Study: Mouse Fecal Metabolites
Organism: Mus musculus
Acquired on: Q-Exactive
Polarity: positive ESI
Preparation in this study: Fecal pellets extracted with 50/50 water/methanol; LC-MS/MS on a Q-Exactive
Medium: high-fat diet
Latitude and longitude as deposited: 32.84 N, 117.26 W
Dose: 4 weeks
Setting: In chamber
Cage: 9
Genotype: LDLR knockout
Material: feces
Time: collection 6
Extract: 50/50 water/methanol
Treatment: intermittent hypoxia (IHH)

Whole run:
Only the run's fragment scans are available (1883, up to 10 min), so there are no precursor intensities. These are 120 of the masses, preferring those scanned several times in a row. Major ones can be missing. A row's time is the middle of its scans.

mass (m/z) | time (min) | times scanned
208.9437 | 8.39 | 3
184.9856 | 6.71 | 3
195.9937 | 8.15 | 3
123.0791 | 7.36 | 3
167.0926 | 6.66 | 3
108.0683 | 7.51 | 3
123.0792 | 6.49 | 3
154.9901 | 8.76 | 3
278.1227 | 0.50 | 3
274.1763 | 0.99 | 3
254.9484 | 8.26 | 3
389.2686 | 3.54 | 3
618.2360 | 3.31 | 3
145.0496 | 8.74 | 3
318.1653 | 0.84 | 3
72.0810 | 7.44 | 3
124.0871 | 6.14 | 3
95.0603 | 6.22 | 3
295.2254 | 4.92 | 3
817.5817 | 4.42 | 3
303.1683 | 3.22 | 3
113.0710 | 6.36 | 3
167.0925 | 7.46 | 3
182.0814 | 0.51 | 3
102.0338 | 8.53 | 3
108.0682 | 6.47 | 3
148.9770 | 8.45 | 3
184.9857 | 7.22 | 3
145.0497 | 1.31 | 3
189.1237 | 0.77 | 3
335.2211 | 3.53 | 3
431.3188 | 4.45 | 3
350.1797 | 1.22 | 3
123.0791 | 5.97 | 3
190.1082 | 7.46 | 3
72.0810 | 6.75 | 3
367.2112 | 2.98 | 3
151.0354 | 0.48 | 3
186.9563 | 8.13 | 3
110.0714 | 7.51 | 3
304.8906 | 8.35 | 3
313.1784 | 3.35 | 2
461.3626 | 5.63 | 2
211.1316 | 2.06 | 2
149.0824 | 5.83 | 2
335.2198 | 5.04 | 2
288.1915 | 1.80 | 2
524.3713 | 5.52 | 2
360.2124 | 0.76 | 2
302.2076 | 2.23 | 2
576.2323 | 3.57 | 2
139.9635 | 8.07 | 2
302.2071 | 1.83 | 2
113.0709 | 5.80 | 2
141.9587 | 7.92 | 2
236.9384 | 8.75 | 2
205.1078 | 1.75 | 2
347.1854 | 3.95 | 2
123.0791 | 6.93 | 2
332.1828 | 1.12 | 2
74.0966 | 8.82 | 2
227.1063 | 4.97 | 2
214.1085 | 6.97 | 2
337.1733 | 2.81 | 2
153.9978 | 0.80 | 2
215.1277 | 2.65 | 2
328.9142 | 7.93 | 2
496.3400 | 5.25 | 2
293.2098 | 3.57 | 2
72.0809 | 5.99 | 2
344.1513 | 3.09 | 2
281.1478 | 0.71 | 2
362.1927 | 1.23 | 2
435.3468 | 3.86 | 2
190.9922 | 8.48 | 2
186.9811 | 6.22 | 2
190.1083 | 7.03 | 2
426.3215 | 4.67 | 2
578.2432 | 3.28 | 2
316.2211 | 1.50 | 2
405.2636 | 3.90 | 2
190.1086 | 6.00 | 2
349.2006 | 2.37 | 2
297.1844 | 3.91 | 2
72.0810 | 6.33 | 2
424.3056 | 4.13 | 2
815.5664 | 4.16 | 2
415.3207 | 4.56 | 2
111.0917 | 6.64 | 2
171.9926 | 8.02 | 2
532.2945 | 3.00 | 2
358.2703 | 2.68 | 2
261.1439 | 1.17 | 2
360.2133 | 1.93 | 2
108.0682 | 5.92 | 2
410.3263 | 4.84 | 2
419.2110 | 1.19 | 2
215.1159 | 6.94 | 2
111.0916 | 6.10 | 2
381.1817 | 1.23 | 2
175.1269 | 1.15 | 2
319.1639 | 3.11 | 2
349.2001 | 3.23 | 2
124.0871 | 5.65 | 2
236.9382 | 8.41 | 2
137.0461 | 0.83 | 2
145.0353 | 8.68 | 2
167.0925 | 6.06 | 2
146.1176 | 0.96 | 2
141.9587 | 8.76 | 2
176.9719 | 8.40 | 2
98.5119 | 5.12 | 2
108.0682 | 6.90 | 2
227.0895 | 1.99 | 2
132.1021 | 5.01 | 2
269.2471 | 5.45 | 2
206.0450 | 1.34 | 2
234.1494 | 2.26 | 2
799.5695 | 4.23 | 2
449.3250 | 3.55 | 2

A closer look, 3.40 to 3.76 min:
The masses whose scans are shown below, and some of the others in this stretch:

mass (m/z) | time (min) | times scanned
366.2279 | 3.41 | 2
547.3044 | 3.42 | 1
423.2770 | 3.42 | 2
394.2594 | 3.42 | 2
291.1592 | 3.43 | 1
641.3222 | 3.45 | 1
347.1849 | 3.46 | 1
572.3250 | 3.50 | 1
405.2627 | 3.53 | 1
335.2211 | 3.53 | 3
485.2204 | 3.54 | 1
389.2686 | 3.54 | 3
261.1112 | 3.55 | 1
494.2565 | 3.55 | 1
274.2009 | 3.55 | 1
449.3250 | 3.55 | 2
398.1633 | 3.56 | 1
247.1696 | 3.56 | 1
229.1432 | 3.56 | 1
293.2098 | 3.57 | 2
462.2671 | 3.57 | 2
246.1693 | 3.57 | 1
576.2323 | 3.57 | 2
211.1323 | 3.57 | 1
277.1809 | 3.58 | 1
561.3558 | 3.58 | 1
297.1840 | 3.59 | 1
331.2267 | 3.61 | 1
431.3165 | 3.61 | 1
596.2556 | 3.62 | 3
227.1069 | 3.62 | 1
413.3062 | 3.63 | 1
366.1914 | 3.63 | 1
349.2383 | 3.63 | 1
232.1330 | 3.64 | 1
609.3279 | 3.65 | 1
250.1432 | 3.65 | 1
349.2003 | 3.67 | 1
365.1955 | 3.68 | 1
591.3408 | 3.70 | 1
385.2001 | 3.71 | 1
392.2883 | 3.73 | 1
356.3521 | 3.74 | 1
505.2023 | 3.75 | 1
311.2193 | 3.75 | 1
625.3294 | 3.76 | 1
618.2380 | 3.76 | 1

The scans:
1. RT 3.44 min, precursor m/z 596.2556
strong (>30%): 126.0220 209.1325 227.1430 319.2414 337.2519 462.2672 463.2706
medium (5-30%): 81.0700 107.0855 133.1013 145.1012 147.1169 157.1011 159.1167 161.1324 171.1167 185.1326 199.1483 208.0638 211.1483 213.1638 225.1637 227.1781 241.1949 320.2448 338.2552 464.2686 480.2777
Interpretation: [M+H]+ of C26H45NO10S2; a weak lead is 3-Sulfocholyltaurine, CC(CCC(=O)NCCS(=O)(=O)O)C1CCC2C3C(O)CC4CC(OS(=O)(=O)O)CCC4(C)C3CC(O)C12C or something close to it.
Ranked candidates for C26H45NO10S2 [M+H]+: 3-Sulfocholyltaurine, CC(CCC(=O)NCCS(=O)(=O)O)C1CCC2C3C(O)CC4CC(OS(=O)(=O)O)CCC4(C)C3CC(O)C12C (40%) | CC(CCC(=O)NCCS(=O)(=O)O)C1CCC2C3C(OS(=O)(=O)O)CC4CC(O)CCC4(C)C3CC(O)C12C (13%) | CC(CCC(=O)NCCS(=O)(=O)O)C1CCC2C3C(OS(=O)(=O)O)C(O)C4CC(O)CCC4(C)C3CCC12C (6%) | not listed (41%)
Annotated peaks: m/z 81.0700 C6H9+ | m/z 107.0855 C8H11+ | m/z 126.0220 C2H8NO3S+ | m/z 133.1013 C10H13+ | m/z 145.1012 C11H13+ | m/z 147.1169 C11H15+ | m/z 157.1011 C12H13+ | m/z 159.1167 C12H15+ | m/z 161.1324 C12H17+ | m/z 171.1167 C13H15+ | m/z 185.1326 C14H17+ | m/z 199.1483 C15H19+ | m/z 208.0638 C7H14NO4S+ | m/z 209.1325 C16H17+ | m/z 211.1483 C16H19+ | m/z 213.1638 C16H21+ | m/z 225.1637 C17H21+ | m/z 227.1430 C16H19O+ | m/z 227.1781 C17H23+ | m/z 241.1949 C18H25+ | m/z 319.2414 C24H31+ | m/z 337.2519 C24H33O+ | m/z 464.2686 C22H42NO7S+ (C4H4O3S lost)

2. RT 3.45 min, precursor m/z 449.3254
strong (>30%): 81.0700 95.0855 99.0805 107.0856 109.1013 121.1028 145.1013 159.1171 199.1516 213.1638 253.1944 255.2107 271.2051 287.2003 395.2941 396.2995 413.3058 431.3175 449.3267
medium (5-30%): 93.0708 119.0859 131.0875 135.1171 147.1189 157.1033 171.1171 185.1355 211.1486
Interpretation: Losses from the precursor: H2O to 431.3175, 2 H2O to 413.3058, 3 H2O to 395.2941. By mass alone: 171.1171 C13H15+, 159.1171 C12H15+, 145.1013 C11H13+, 135.1171 C10H15+, 119.0859 C9H11+, 109.1013 C8H13+, 107.0856 C8H11+, 95.0855 C7H11+, 93.0708 C7H9+, 81.0700 C6H9+.

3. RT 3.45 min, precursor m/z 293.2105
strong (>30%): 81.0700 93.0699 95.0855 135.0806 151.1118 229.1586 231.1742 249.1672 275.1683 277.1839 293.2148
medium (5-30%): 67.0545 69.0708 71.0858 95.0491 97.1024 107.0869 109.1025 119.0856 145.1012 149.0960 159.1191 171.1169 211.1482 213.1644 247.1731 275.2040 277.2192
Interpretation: C18H29O3+; most likely C18H28O3 as [M+H]+. No structure assigned.
Annotated peaks: m/z 67.0545 C5H7+ | m/z 69.0708 C5H9+ | m/z 71.0858 C5H11+ | m/z 81.0700 C6H9+ | m/z 93.0699 C7H9+ | m/z 95.0491 C6H7O+ (C12H22O2 lost) | m/z 95.0855 C7H11+ (C11H18O3 lost) | m/z 97.1024 C7H13+ (C11H16O3 lost) | m/z 119.0856 C9H11+ (C9H18O3 lost) | m/z 135.0806 C9H11O+ (C9H18O2 lost) | m/z 145.1012 C11H13+ (C7H16O3 lost) | m/z 149.0960 C10H13O+ (C8H16O2 lost) | m/z 151.1118 C10H15O+ (C8H14O2 lost) | m/z 211.1482 C16H19+ | m/z 213.1644 C16H21+ | m/z 229.1586 C16H21O+ | m/z 231.1742 C16H23O+ (C2H6O2 lost) | m/z 293.2148 C18H29O3+ precursor

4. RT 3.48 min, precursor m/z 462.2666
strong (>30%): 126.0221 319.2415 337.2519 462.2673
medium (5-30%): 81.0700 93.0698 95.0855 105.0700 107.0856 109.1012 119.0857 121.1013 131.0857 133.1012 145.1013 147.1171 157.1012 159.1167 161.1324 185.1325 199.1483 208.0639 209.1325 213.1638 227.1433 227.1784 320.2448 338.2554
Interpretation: Ion formula probably C26H40NO4S+.
Annotated peaks: m/z 81.0700 C6H9+ | m/z 93.0698 C7H9+ | m/z 95.0855 C7H11+ | m/z 105.0700 C8H9+ | m/z 107.0856 C8H11+ | m/z 109.1012 C8H13+ | m/z 119.0857 C9H11+ | m/z 121.1013 C9H13+ | m/z 126.0221 C2H8NO3S+ | m/z 131.0857 C10H11+ | m/z 133.1012 C10H13+ | m/z 145.1013 C11H13+ | m/z 147.1171 C11H15+ | m/z 157.1012 C12H13+ | m/z 159.1167 C12H15+ | m/z 161.1324 C12H17+ | m/z 185.1325 C14H17+ | m/z 199.1483 C15H19+ | m/z 208.0639 C7H14NO4S+ | m/z 209.1325 C16H17+ | m/z 213.1638 C16H21+ | m/z 227.1433 C16H19O+ | m/z 227.1784 C17H23+ | m/z 319.2415 C24H31+ | m/z 337.2519 C24H33O+ (C2H7NO3S lost) | m/z 462.2673 C26H40NO4S+ precursor

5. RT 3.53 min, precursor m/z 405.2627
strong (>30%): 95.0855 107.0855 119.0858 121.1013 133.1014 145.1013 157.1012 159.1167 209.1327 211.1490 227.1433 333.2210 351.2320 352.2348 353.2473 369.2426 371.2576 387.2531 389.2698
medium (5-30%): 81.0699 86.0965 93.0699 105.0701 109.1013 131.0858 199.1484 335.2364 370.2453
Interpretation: Losses from the precursor: H2O to 387.2531, 2 H2O to 369.2426, 3 H2O to 351.2320. By mass alone: 159.1167 C12H15+, 157.1012 C12H13+, 145.1013 C11H13+, 133.1014 C10H13+, 131.0858 C10H11+, 121.1013 C9H13+, 119.0858 C9H11+, 109.1013 C8H13+, 107.0855 C8H11+, 105.0701 C8H9+, 95.0855 C7H11+, 93.0699 C7H9+, 86.0965 C5H12N+, 81.0699 C6H9+.

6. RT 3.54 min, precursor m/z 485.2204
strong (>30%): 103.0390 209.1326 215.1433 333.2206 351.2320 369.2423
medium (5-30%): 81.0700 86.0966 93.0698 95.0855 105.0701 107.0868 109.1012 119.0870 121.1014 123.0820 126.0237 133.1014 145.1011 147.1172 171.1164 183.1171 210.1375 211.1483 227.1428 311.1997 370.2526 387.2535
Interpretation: By mass alone: 147.1172 C11H15+, 145.1011 C11H13+, 133.1014 C10H13+, 121.1014 C9H13+, 109.1012 C8H13+, 107.0868 C8H11+, 105.0701 C8H9+, 103.0390 C4H7O3+, 95.0855 C7H11+, 93.0698 C7H9+, 86.0966 C5H12N+, 81.0700 C6H9+.

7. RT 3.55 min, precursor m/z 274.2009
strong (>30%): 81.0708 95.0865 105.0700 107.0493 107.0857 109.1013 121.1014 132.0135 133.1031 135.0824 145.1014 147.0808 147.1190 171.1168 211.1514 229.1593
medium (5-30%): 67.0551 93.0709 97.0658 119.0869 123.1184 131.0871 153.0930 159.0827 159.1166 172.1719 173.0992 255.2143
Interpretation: C14H28NO4+; most likely C14H24O4 as [M+NH4]+. No structure assigned. This scan alone may not settle the call.
Annotated peaks: m/z 67.0551 C5H7+ | m/z 81.0708 C6H9+ (C8H19NO4 lost) | m/z 93.0709 C7H9+ | m/z 95.0865 C7H11+ (C7H17NO4 lost) | m/z 97.0658 C6H9O+ (C8H19NO3 lost) | m/z 105.0700 C8H9+ | m/z 107.0493 C7H7O+ | m/z 107.0857 C8H11+ | m/z 109.1013 C8H13+ (C6H15NO4 lost) | m/z 121.1014 C9H13+ | m/z 145.1014 C11H13+ | m/z 147.0808 C10H11O+ | m/z 159.1166 C12H15+ | m/z 171.1168 C13H15+

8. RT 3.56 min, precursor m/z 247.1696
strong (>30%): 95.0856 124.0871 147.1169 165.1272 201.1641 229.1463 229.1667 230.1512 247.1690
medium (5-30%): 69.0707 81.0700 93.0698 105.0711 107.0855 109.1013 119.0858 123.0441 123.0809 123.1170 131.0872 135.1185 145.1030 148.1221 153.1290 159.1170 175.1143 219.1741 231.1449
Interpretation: The ion is C16H23O2+.
Annotated peaks: m/z 69.0707 C5H9+ (C11H14O2 lost) | m/z 81.0700 C6H9+ (C10H14O2 lost) | m/z 93.0698 C7H9+ (C9H14O2 lost) | m/z 95.0856 C7H11+ (C9H12O2 lost) | m/z 105.0711 C8H9+ (C8H14O2 lost) | m/z 107.0855 C8H11+ (C8H12O2 lost) | m/z 109.1013 C8H13+ (C8H10O2 lost) | m/z 119.0858 C9H11+ (C7H12O2 lost) | m/z 123.0441 C7H7O2+ (C9H16 lost) | m/z 123.0809 C8H11O+ (C8H12O lost) | m/z 123.1170 C9H15+ (C7H8O2 lost) | m/z 147.1169 C11H15+ (C5H8O2 lost) | m/z 159.1170 C12H15+ (C4H8O2 lost) | m/z 165.1272 C11H17O+ (C5H6O lost) | m/z 201.1641 C15H21+ (CH2O2 lost) | m/z 219.1741 C15H23O+ (CO lost) | m/z 247.1690 C16H23O2+ precursor

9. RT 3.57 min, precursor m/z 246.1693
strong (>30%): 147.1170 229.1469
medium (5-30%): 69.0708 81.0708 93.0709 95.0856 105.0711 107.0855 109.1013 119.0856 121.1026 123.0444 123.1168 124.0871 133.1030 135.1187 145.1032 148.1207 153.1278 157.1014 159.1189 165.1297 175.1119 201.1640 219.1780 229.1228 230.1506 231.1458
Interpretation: The ion is C12H24NO4+.

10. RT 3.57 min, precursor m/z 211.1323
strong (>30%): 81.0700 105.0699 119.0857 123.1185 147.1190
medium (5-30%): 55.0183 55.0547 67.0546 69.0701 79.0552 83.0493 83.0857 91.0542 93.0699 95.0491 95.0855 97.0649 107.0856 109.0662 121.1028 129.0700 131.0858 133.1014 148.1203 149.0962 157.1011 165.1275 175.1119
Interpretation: The ion is C12H19O3+.
Annotated peaks: m/z 55.0183 C3H3O+ (C9H16O2 lost) | m/z 55.0547 C4H7+ (C8H12O3 lost) | m/z 67.0546 C5H7+ (C7H12O3 lost) | m/z 69.0701 C5H9+ (C7H10O3 lost) | m/z 79.0552 C6H7+ (C6H12O3 lost) | m/z 81.0700 C6H9+ (C6H10O3 lost) | m/z 83.0493 C5H7O+ (C7H12O2 lost) | m/z 83.0857 C6H11+ (C6H8O3 lost) | m/z 91.0542 C7H7+ (C5H12O3 lost) | m/z 93.0699 C7H9+ (C5H10O3 lost) | m/z 95.0491 C6H7O+ (C6H12O2 lost) | m/z 95.0855 C7H11+ (C5H8O3 lost) | m/z 97.0649 C6H9O+ (C6H10O2 lost) | m/z 105.0699 C8H9+ (C4H10O3 lost) | m/z 107.0856 C8H11+ (C4H8O3 lost) | m/z 119.0857 C9H11+ (C3H8O3 lost) | m/z 129.0700 C10H9+ | m/z 131.0858 C10H11+ | m/z 133.1014 C10H13+ (C2H6O3 lost) | m/z 149.0962 C10H13O+ (C2H6O2 lost) | m/z 157.1011 C12H13+ (3 H2O lost) | m/z 165.1275 C11H17O+ (CH2O2 lost) | m/z 175.1119 C12H15O+ (2 H2O lost)

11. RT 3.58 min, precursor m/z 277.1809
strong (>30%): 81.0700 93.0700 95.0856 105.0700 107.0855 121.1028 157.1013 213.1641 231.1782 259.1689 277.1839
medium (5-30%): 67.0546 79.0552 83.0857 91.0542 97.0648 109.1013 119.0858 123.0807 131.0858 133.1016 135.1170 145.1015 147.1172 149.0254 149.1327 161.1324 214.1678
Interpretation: C17H25O3+; most likely C17H24O3 as [M+H]+. No structure assigned. This scan alone may not settle the call.
Annotated peaks: m/z 67.0546 C5H7+ | m/z 79.0552 C6H7+ (C11H18O3 lost) | m/z 81.0700 C6H9+ (C11H16O3 lost) | m/z 83.0857 C6H11+ (C11H14O3 lost) | m/z 91.0542 C7H7+ (C10H18O3 lost) | m/z 93.0700 C7H9+ (C10H16O3 lost) | m/z 95.0856 C7H11+ (C10H14O3 lost) | m/z 97.0648 C6H9O+ (C11H16O2 lost) | m/z 105.0700 C8H9+ (C9H16O3 lost) | m/z 107.0855 C8H11+ (C9H14O3 lost) | m/z 109.1013 C8H13+ (C9H12O3 lost) | m/z 119.0858 C9H11+ (C8H14O3 lost) | m/z 123.0807 C8H11O+ (C9H14O2 lost) | m/z 131.0858 C10H11+ (C7H14O3 lost) | m/z 133.1016 C10H13+ (C7H12O3 lost) | m/z 135.1170 C10H15+ (C7H10O3 lost) | m/z 145.1015 C11H13+ (C6H12O3 lost) | m/z 147.1172 C11H15+ (C6H10O3 lost) | m/z 149.1327 C11H17+ (C6H8O3 lost) | m/z 157.1013 C12H13+ (C5H12O3 lost) | m/z 161.1324 C12H17+ (C5H8O3 lost) | m/z 213.1641 C16H21+ (CH2O2 + H2O lost) | m/z 259.1689 C17H23O2+ (H2O lost)

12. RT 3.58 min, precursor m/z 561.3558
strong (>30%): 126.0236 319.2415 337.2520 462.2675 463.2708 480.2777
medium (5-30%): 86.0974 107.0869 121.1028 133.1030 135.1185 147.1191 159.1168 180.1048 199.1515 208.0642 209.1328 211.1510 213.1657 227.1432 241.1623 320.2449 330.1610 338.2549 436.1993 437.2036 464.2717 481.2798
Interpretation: C28H53N2O7S+; most likely C28H49NO7S as [M+NH4]+. No structure assigned.
Annotated peaks: m/z 86.0974 C5H12N+ | m/z 126.0236 C5H6N2S+• | m/z 147.1191 C8H19S+ | m/z 159.1168 C12H15+ | m/z 180.1048 C7H18NO2S+ | m/z 199.1515 C12H23S+ | m/z 208.0642 C7H14NO4S+ | m/z 211.1510 C13H23S+ | m/z 213.1657 C13H25S+ | m/z 227.1432 C16H19O+ | m/z 241.1623 C14H25OS+ | m/z 319.2415 C16H35N2O2S+ | m/z 337.2520 C16H37N2O3S+ | m/z 462.2675 C26H40NO4S+ | m/z 480.2777 C26H42NO5S+

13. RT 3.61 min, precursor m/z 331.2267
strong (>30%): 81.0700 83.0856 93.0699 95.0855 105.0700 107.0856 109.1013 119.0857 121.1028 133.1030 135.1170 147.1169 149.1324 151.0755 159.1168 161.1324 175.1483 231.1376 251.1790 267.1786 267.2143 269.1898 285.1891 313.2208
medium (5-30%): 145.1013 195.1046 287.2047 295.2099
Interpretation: By mass alone: 161.1324 C12H17+, 159.1168 C12H15+, 149.1324 C11H17+, 147.1169 C11H15+, 145.1013 C11H13+, 135.1170 C10H15+, 119.0857 C9H11+, 109.1013 C8H13+, 107.0856 C8H11+, 105.0700 C8H9+, 95.0855 C7H11+, 93.0699 C7H9+, 83.0856 C6H11+, 81.0700 C6H9+.

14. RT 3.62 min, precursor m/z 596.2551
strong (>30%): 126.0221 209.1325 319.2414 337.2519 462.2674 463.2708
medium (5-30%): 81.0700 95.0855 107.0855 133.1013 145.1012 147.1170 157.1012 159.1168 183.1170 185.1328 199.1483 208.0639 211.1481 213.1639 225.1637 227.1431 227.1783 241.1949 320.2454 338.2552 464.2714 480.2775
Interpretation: [M+H]+ of C26H45NO10S2; a weak lead is 3-Sulfocholyltaurine, CC(CCC(=O)NCCS(=O)(=O)O)C1CCC2C3C(O)CC4CC(OS(=O)(=O)O)CCC4(C)C3CC(O)C12C or something close to it.
Ranked candidates for C26H45NO10S2 [M+H]+: 3-Sulfocholyltaurine, CC(CCC(=O)NCCS(=O)(=O)O)C1CCC2C3C(O)CC4CC(OS(=O)(=O)O)CCC4(C)C3CC(O)C12C (40%) | CC(CCC(=O)NCCS(=O)(=O)O)C1CCC2C3C(OS(=O)(=O)O)CC4CC(O)CCC4(C)C3CC(O)C12C (13%) | CC(CCC(=O)NCCS(=O)(=O)O)C1CCC2C3C(OS(=O)(=O)O)C(O)C4CC(O)CCC4(C)C3CCC12C (6%) | not listed (41%)
Annotated peaks: m/z 81.0700 C6H9+ | m/z 95.0855 C7H11+ | m/z 107.0855 C8H11+ | m/z 126.0221 C2H8NO3S+ | m/z 133.1013 C10H13+ | m/z 145.1012 C11H13+ | m/z 147.1170 C11H15+ | m/z 157.1012 C12H13+ | m/z 159.1168 C12H15+ | m/z 183.1170 C14H15+ | m/z 185.1328 C14H17+ | m/z 199.1483 C15H19+ | m/z 208.0639 C7H14NO4S+ | m/z 209.1325 C16H17+ | m/z 211.1481 C16H19+ | m/z 213.1639 C16H21+ | m/z 225.1637 C17H21+ | m/z 227.1431 C16H19O+ | m/z 227.1783 C17H23+ | m/z 241.1949 C18H25+ | m/z 319.2414 C24H31+ | m/z 337.2519 C24H33O+ | m/z 480.2775 C22H42NO10+ (C4H4S2 lost)

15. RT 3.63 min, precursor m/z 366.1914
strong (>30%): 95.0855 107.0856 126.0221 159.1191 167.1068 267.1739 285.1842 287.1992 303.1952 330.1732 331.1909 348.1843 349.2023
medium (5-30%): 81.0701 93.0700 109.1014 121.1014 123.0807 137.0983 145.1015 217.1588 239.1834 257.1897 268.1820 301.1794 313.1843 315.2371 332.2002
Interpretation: Reads as calcium adduct ion (CaC18H32NO4+).

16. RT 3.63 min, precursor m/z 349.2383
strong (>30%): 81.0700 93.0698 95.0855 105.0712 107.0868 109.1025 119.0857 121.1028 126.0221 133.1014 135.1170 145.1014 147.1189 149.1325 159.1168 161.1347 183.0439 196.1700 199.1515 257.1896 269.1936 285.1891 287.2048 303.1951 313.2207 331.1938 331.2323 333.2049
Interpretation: The ion is C21H33O4+.

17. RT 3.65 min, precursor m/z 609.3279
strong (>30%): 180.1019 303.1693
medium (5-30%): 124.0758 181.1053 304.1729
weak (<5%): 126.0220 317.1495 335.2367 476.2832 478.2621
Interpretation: C33H45N4O7+; most likely C33H44N4O7 as [M+H]+. No structure assigned.
Annotated peaks: m/z 124.0758 C7H10NO+ | m/z 180.1019 C10H14NO2+ | m/z 303.1693 C17H23N2O3+ | m/z 335.2367 C24H31O+

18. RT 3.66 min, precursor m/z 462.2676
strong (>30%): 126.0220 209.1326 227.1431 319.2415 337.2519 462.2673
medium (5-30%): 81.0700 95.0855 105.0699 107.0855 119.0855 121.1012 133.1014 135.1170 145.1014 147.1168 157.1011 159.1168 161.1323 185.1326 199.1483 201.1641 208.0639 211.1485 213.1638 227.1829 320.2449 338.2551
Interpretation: Ion formula probably C26H40NO4S+.
Annotated peaks: m/z 81.0700 C6H9+ | m/z 95.0855 C7H11+ | m/z 105.0699 C8H9+ | m/z 107.0855 C8H11+ | m/z 119.0855 C9H11+ | m/z 121.1012 C9H13+ | m/z 126.0220 C2H8NO3S+ | m/z 133.1014 C10H13+ | m/z 135.1170 C10H15+ | m/z 145.1014 C11H13+ | m/z 147.1168 C11H15+ | m/z 157.1011 C12H13+ | m/z 159.1168 C12H15+ | m/z 161.1323 C12H17+ | m/z 185.1326 C14H17+ | m/z 199.1483 C15H19+ | m/z 201.1641 C15H21+ | m/z 208.0639 C7H14NO4S+ | m/z 209.1326 C16H17+ | m/z 211.1485 C16H19+ | m/z 213.1638 C16H21+ | m/z 227.1431 C16H19O+ | m/z 227.1829 C14H27S+ | m/z 319.2415 C24H31+ | m/z 337.2519 C24H33O+ (C2H7NO3S lost) | m/z 462.2673 C26H40NO4S+ precursor

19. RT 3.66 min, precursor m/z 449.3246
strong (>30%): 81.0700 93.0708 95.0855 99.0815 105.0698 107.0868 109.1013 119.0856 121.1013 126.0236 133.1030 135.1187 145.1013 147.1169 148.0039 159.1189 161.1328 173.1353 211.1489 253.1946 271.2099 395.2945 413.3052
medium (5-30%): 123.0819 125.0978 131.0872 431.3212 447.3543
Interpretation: Losses from the precursor: 2 H2O to 413.3052, 3 H2O to 395.2945. By mass alone: 161.1328 C12H17+, 147.1169 C11H15+, 145.1013 C11H13+, 121.1013 C9H13+, 119.0856 C9H11+, 109.1013 C8H13+, 107.0868 C8H11+, 105.0698 C8H9+, 99.0815 C6H11O+, 95.0855 C7H11+, 93.0708 C7H9+, 81.0700 C6H9+.

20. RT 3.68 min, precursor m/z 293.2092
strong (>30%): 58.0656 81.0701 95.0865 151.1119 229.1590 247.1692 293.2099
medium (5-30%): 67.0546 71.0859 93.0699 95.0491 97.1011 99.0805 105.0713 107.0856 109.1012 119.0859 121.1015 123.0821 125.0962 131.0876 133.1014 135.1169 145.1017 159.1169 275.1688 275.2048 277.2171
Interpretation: The ion is C18H29O3+. Class: Fatty Acyls. This scan alone may not settle the call.
Ranked candidates: 10-OPDA, CCC=CCC1C=CC(=O)C1CCCCCCCC(=O)O as [M+H]+ (8%) | 8-(3-hydroxy-5-oxo-2-pent-2-enylcyclopentyl)octanoic acid, CCC=CCC1C(O)CC(=O)C1CCCCCCCC(=O)O as [M+H-H2O]+ (4%) | not listed (88%)
Annotated peaks: m/z 67.0546 C5H7+ | m/z 71.0859 C5H11+ | m/z 81.0701 C6H9+ | m/z 93.0699 C7H9+ | m/z 95.0491 C6H7O+ (C12H22O2 lost) | m/z 95.0865 C7H11+ (C11H18O3 lost) | m/z 97.1011 C7H13+ (C11H16O3 lost) | m/z 99.0805 C6H11O+ (C12H18O2 lost) | m/z 107.0856 C8H11+ (C10H18O3 lost) | m/z 109.1012 C8H13+ (C10H16O3 lost) | m/z 119.0859 C9H11+ (C9H18O3 lost) | m/z 121.1015 C9H13+ (C9H16O3 lost) | m/z 125.0962 C8H13O+ (C10H16O2 lost) | m/z 133.1014 C10H13+ (C8H16O3 lost) | m/z 135.1169 C10H15+ (C8H14O3 lost) | m/z 145.1017 C11H13+ (C7H16O3 lost) | m/z 151.1119 C10H15O+ (C8H14O2 lost) | m/z 159.1169 C12H15+ (C6H14O3 lost) | m/z 229.1590 C16H21O+ | m/z 247.1692 C16H23O2+ (C2H6O lost) | m/z 293.2099 C18H29O3+ precursor

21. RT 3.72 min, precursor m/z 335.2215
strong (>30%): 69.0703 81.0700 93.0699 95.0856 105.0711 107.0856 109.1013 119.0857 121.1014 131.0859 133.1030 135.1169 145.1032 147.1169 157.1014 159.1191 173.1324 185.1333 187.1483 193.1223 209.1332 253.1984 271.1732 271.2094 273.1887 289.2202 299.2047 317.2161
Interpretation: C20H31O4+; most likely C20H30O4 as [M+H]+. No structure assigned. This scan alone may not settle the call.
Ranked candidates for C20H30O4 [M+H]+: CC1(C(=O)O)CCCC2(C)C3CCC4CC3(CCC12)CC4C(=O)O (8%) | Agathic acid, C=C1CCC2C(C)(C(=O)O)CCCC2(C)C1CCC(C)=CC(=O)O (6%) | not listed (86%)
Annotated peaks: m/z 69.0703 C5H9+ | m/z 81.0700 C6H9+ | m/z 93.0699 C7H9+ | m/z 95.0856 C7H11+ | m/z 105.0711 C8H9+ | m/z 107.0856 C8H11+ | m/z 109.1013 C8H13+ | m/z 119.0857 C9H11+ | m/z 121.1014 C9H13+ | m/z 131.0859 C10H11+ | m/z 135.1169 C10H15+ | m/z 147.1169 C11H15+ (C9H16O4 lost) | m/z 157.1014 C12H13+ (C8H18O4 lost) | m/z 173.1324 C13H17+ (C7H14O4 lost) | m/z 185.1333 C14H17+ (C6H14O4 lost) | m/z 187.1483 C14H19+ (C6H12O4 lost) | m/z 193.1223 C12H17O2+ (C8H14O2 lost)

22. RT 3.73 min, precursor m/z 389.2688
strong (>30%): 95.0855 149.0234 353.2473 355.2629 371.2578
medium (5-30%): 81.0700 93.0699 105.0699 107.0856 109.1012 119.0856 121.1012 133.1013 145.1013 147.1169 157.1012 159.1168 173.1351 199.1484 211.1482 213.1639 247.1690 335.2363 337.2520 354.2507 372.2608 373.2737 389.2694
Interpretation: The ion is C24H37O4+.
Annotated peaks: m/z 81.0700 C6H9+ | m/z 93.0699 C7H9+ | m/z 95.0855 C7H11+ | m/z 105.0699 C8H9+ | m/z 107.0856 C8H11+ | m/z 109.1012 C8H13+ | m/z 119.0856 C9H11+ | m/z 121.1012 C9H13+ | m/z 133.1013 C10H13+ | m/z 145.1013 C11H13+ | m/z 147.1169 C11H15+ | m/z 149.0234 C8H5O3+ | m/z 157.1012 C12H13+ | m/z 159.1168 C12H15+ | m/z 199.1484 C15H19+ (C9H18O4 lost) | m/z 211.1482 C16H19+ (C8H18O4 lost) | m/z 213.1639 C16H21+ (C8H16O4 lost) | m/z 247.1690 C16H23O2+ (C8H14O2 lost) | m/z 335.2363 C24H31O+ (3 H2O lost) | m/z 353.2473 C24H33O2+ (2 H2O lost) | m/z 371.2578 C24H35O3+ (H2O lost) | m/z 389.2694 C24H37O4+ precursor

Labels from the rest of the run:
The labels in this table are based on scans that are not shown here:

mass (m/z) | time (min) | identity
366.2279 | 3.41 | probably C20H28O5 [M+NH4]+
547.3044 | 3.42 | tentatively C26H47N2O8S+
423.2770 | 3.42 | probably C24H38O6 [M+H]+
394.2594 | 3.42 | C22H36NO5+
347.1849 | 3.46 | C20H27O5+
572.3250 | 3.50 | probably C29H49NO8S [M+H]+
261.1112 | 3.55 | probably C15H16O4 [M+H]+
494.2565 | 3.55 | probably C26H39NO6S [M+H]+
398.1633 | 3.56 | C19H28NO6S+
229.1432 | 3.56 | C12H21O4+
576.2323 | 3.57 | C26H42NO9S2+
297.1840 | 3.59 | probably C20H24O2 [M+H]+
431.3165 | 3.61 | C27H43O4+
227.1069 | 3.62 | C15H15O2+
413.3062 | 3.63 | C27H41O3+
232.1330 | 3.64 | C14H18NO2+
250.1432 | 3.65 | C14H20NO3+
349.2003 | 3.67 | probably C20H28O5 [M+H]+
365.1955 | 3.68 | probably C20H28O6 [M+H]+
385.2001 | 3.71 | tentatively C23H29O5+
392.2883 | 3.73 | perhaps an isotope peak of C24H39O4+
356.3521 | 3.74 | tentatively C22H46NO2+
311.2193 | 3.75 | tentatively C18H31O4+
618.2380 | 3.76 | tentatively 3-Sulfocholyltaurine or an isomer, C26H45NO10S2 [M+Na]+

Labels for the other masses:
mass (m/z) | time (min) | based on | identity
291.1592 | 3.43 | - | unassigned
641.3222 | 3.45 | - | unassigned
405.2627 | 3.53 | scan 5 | unassigned
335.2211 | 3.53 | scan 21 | probably C20H30O4 [M+H]+
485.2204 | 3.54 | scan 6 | unassigned
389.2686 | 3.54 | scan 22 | C24H37O4+
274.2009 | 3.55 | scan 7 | probably C14H24O4 [M+NH4]+
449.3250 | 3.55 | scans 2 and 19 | unassigned
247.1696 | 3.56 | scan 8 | C16H23O2+
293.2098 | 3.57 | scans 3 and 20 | probably C18H28O3 [M+H]+
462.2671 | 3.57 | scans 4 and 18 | tentatively C26H40NO4S+
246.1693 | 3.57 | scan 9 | probably C12H24NO4+
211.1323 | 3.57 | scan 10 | C12H19O3+
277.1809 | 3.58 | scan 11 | probably C17H24O3 [M+H]+
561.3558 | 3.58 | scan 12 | probably C28H49NO7S [M+NH4]+
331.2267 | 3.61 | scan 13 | unassigned
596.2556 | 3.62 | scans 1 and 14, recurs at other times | tentatively 3-Sulfocholyltaurine or an isomer, C26H45NO10S2 [M+H]+ (perhaps background, or a peak's tail)
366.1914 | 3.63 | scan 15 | probably a calcium adduct ion
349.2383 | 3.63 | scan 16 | probably C21H33O4+
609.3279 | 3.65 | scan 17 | probably C33H44N4O7 [M+H]+
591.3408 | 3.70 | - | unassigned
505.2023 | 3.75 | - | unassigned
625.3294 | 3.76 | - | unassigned